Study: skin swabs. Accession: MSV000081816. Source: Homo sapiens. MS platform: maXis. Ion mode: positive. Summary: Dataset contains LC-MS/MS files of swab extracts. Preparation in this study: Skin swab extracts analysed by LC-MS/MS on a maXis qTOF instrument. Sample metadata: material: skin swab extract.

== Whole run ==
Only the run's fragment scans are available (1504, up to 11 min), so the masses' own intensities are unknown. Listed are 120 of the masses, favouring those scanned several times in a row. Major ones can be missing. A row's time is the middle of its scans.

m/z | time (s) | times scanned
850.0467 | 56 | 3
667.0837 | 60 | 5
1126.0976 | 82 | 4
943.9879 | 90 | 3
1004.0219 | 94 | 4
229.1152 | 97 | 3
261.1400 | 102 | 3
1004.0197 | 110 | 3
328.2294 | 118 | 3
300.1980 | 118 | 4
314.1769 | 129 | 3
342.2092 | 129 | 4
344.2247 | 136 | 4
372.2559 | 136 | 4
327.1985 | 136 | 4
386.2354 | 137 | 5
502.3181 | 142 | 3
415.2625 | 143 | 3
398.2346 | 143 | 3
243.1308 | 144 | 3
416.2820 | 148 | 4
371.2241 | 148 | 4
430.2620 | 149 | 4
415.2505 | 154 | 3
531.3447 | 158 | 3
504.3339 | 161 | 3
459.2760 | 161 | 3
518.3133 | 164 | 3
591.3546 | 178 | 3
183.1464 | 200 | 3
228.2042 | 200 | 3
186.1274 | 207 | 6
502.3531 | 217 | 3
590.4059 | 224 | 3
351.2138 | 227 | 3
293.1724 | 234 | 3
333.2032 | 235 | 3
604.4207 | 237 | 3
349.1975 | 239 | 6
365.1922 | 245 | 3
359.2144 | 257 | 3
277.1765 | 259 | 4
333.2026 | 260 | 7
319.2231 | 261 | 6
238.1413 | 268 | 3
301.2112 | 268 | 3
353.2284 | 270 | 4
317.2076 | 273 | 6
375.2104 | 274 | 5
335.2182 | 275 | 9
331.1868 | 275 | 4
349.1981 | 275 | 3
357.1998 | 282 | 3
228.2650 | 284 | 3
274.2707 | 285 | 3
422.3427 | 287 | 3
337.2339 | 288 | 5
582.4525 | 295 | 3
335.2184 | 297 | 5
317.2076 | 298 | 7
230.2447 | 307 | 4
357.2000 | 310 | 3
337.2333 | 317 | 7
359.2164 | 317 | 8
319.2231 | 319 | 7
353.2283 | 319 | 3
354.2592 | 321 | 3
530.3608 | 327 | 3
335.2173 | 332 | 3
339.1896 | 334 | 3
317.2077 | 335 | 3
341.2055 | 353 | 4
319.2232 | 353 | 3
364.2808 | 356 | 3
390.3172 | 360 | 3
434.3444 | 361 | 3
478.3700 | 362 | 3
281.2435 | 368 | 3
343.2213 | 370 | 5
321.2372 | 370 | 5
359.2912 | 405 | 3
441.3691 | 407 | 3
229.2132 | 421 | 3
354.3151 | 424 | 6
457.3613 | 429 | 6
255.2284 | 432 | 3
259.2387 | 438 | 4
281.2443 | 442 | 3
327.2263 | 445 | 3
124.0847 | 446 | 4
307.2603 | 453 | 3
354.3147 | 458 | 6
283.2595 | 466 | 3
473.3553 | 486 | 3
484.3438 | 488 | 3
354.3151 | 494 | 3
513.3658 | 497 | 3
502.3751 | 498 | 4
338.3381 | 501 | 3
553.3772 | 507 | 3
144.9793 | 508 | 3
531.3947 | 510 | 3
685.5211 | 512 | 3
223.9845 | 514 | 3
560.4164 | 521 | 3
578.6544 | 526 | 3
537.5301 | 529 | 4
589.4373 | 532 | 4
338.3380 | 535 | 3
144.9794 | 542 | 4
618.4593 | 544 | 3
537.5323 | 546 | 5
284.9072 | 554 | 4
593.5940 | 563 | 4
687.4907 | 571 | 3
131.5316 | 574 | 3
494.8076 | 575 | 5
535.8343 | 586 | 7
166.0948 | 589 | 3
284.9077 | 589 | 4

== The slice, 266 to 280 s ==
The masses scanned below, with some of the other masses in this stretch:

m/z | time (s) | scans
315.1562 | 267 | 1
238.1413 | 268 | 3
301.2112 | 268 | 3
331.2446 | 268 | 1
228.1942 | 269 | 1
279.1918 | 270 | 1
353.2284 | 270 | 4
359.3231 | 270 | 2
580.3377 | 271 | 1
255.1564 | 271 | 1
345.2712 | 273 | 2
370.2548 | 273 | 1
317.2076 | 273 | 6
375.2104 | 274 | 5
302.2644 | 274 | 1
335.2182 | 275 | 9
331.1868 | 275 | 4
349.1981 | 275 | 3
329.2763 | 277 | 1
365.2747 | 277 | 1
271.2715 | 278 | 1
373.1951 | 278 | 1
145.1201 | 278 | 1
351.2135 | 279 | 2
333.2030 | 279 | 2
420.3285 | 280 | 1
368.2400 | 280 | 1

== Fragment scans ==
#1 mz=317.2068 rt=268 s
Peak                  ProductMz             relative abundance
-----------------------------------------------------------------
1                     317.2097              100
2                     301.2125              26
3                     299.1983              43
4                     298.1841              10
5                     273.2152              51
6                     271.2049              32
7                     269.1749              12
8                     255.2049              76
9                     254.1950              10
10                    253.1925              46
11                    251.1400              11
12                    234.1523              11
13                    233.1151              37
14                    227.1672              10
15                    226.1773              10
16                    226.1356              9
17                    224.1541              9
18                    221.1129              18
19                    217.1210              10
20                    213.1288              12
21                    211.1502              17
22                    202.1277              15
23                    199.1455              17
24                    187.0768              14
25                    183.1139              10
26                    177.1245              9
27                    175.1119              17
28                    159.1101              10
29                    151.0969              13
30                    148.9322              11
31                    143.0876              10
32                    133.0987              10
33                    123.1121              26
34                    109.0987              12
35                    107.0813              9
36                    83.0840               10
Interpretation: Ion formula probably C20H29O3+. This scan alone may not settle the call.

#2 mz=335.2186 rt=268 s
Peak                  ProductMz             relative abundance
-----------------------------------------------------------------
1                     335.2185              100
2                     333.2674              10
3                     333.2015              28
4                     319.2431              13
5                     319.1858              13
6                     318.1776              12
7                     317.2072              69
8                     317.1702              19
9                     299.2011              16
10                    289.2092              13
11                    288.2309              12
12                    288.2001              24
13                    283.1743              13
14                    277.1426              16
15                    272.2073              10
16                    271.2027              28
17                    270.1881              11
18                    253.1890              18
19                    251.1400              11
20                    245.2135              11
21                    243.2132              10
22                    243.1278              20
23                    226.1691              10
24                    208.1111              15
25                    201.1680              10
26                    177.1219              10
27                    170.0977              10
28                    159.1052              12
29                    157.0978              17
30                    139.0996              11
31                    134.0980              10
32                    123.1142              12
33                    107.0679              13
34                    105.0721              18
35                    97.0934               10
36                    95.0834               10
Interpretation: Composition C20H31O4+; not identified further. This scan alone may not settle the call.

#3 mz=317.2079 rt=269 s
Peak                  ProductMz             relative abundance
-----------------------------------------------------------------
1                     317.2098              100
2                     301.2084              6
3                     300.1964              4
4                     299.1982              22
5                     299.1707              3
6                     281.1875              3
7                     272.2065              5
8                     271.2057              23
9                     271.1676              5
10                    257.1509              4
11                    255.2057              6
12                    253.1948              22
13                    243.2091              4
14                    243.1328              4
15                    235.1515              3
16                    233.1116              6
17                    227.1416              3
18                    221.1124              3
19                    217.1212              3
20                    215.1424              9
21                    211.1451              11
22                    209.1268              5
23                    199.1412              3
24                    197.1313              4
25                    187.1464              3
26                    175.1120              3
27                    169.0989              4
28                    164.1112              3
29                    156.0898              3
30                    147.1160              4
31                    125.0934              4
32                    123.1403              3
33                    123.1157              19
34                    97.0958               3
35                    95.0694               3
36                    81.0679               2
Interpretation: Ion formula probably C20H29O3+. (p = 0.61).
Peak formulas, by exact mass:
- m/z 299.1982 C20H27O2+ (loss of H2O)
- m/z 281.1875 C20H25O+ (loss of 2 H2O)
- m/z 271.2057 C19H27O+ (loss of CH2O2)
- m/z 271.1676 C18H23O2+ (loss of C2H6O)
- m/z 257.1509 C17H21O2+ (loss of C3H8O)
- m/z 253.1948 C19H25+ (loss of CH2O2 + H2O)
- m/z 243.2091 C18H27+ (loss of C2H2O3)
- m/z 227.1416 C16H19O+ (loss of C4H10O2)
- m/z 217.1212 C14H17O2+
- m/z 215.1424 C15H19O+
- m/z 197.1313 C15H17+
- m/z 187.1464 C14H19+
- m/z 175.1120 C12H15O+
- m/z 147.1160 C11H15+
- m/z 123.1157 C9H15+
- m/z 81.0679 C6H9+

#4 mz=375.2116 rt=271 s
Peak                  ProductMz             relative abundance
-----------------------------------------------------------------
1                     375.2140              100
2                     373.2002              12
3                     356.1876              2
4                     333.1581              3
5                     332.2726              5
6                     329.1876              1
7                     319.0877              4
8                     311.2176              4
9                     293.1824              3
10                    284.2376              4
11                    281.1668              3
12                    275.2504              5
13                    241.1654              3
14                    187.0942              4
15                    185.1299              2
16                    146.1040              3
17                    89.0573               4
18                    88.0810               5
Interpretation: Ion formula probably C20H32NaO5+. Another ion of the same compound would help confirm this.

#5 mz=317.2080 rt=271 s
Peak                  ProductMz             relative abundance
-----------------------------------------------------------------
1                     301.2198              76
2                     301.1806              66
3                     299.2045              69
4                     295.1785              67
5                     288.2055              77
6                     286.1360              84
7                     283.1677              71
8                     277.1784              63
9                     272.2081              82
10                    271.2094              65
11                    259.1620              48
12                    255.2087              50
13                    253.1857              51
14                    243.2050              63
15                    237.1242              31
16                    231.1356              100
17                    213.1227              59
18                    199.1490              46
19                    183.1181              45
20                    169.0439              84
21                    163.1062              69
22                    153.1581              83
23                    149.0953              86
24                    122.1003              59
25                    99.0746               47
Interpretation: Composition C20H29O3+; not identified further. This scan alone may not settle the call.

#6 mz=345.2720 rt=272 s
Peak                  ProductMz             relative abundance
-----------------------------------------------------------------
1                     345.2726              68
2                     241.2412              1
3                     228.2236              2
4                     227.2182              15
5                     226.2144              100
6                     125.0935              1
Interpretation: [M+H]+ of C18H36N2O4; probably CCCCCCCCCCCC(=O)NCCN(CCO)CC(=O)O or a near isomer. (p = 0.70). Class: Carboxylic acids and derivatives.
Peak formulas, by exact mass:
- m/z 345.2726 C18H37N2O4+ (precursor)
- m/z 226.2144 C14H28NO+

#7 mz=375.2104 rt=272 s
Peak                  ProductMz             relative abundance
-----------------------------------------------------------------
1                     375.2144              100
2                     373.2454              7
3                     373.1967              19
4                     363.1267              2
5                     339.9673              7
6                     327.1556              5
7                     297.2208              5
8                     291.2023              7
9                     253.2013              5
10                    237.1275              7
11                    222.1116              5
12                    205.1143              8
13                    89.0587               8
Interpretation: Composition C20H32NaO5+; not identified further. Another ion of the same compound would help confirm this.

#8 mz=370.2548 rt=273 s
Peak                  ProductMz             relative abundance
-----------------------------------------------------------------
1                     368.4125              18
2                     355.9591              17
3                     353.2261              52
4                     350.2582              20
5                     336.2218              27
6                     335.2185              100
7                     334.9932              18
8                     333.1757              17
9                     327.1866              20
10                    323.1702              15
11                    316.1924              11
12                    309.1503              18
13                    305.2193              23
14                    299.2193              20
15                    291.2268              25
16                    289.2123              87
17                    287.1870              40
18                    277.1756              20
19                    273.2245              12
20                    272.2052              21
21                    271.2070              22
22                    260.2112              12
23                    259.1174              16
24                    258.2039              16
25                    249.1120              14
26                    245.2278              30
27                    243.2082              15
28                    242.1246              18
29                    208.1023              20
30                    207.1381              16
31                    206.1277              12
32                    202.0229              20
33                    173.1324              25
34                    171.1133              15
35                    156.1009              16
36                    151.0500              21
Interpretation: Ion formula probably C20H36NO5+. Another ion of the same compound would help confirm this. Much of the strong signal is not assigned to this ion.

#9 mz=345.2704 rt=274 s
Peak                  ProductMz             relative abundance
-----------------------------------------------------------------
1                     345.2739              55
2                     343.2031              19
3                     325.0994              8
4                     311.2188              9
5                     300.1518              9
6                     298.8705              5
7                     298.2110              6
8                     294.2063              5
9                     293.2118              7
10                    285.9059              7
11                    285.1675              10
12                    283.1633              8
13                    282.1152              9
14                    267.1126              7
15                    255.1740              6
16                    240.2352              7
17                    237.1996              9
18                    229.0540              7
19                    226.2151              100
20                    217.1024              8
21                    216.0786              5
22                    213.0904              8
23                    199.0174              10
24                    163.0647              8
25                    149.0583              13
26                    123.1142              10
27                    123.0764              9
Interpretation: Tentatively CCCCCCCCCCCC(=O)NCCN(CCO)CC(=O)O or a related isomer (C18H36N2O4, [M+H]+). This scan alone may not settle the call. (p = 0.63).
Peak formulas, by exact mass:
- m/z 345.2739 C18H37N2O4+ (precursor)
- m/z 226.2151 C14H28NO+
- m/z 149.0583 C9H9O2+
- m/z 123.0764 C3H11N2O3+

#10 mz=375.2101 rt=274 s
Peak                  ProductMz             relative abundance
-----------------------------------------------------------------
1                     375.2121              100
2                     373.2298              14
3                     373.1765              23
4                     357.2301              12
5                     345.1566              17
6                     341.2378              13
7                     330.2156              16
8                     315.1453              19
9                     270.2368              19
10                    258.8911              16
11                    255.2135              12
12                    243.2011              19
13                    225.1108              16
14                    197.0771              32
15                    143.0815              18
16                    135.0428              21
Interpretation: Composition C20H32NaO5+; not identified further. Another ion of the same compound would help confirm this.

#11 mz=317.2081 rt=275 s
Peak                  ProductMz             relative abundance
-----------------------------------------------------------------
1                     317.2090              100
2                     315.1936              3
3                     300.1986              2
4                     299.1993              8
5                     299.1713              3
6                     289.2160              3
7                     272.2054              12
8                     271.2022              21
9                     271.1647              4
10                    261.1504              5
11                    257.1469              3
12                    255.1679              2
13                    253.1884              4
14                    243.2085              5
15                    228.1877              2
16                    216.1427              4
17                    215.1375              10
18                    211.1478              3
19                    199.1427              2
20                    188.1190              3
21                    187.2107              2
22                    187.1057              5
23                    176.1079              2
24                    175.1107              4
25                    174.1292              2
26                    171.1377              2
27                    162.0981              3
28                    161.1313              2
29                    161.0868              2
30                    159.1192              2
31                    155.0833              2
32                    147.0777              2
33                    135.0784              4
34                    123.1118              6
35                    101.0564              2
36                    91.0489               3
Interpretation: Composition C20H29O3+; not identified further. This scan alone may not settle the call.

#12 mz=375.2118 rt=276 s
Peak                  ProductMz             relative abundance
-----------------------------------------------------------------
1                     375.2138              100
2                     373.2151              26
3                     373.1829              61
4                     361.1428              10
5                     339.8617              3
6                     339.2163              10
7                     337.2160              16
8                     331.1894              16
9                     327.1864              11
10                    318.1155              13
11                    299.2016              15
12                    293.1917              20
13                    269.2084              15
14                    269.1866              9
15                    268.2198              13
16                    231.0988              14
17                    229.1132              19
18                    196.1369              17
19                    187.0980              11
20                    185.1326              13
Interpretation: Composition C20H32NaO5+; not identified further. Another ion of the same compound would help confirm this.

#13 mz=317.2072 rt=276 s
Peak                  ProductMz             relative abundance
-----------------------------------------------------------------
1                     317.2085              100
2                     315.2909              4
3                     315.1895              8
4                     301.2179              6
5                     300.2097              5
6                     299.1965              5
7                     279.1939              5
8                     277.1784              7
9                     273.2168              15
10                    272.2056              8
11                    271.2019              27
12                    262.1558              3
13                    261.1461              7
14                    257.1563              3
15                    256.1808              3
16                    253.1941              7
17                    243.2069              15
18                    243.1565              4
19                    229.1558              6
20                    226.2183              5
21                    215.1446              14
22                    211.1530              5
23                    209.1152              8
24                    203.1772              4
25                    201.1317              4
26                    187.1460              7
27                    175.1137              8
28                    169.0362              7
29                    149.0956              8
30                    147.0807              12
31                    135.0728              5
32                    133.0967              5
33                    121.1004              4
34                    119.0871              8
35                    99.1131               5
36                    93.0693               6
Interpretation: Composition C20H29O3+; not identified further. This scan alone may not settle the call.

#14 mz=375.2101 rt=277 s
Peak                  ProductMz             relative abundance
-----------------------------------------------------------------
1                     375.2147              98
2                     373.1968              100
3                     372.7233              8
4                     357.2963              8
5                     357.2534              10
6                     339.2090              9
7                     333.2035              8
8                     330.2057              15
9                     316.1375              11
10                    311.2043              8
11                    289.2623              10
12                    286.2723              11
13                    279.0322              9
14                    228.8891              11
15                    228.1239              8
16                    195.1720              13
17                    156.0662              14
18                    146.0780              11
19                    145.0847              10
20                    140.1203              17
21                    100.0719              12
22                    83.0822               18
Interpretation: Ion formula probably C20H32NaO5+. Another ion of the same compound would help confirm this.

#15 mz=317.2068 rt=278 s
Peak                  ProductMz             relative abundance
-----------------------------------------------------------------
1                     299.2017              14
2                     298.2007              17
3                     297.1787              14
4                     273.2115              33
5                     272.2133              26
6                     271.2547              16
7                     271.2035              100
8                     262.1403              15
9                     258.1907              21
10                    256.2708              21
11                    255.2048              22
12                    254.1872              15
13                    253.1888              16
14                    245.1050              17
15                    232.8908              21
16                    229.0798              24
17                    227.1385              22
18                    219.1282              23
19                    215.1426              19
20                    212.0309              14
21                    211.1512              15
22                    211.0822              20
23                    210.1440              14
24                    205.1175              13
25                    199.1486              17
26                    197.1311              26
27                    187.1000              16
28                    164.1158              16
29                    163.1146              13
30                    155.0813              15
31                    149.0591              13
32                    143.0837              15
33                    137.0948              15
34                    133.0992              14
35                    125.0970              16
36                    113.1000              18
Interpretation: Ion formula probably C20H29O3+. This scan alone may not settle the call.

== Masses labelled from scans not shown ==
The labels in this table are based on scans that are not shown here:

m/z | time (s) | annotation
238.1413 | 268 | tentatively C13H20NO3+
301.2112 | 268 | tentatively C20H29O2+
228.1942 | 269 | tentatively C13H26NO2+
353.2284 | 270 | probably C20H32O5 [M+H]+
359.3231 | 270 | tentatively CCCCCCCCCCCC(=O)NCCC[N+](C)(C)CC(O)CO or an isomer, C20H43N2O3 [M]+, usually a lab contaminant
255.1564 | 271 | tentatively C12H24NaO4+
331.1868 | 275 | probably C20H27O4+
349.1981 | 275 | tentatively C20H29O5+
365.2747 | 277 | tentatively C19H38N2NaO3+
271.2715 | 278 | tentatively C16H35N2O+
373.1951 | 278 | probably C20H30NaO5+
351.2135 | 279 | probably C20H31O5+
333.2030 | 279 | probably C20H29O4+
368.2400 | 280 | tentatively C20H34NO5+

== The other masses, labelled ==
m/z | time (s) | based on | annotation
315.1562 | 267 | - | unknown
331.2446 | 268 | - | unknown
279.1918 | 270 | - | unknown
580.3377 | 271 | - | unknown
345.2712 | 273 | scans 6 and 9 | likely CCCCCCCCCCCC(=O)NCCN(CCO)CC(=O)O or an isomer, C18H36N2O4 [M+H]+, usually a lab contaminant
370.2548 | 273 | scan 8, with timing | probably [M+NH4]+ of the molecule that gives 353.2284 (C20H32O5)
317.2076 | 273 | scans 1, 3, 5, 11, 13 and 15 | tentatively C20H29O3+
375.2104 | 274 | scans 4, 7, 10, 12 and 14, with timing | probably [M+Na]+ of the molecule that gives 353.2284 (C20H32O5)
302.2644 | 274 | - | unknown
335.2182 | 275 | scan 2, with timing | probably [M+H-H2O]+ of the molecule that gives 353.2284 (C20H32O5)
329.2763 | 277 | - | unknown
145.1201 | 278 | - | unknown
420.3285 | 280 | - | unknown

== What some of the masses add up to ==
- At 270 s, 4 masses probably come from one molecule, C20H32O5: 353.2284 [M+H]+, 375.2104 [M+Na]+, 370.2548 [M+NH4]+ and 335.2182 [M+H-H2O]+.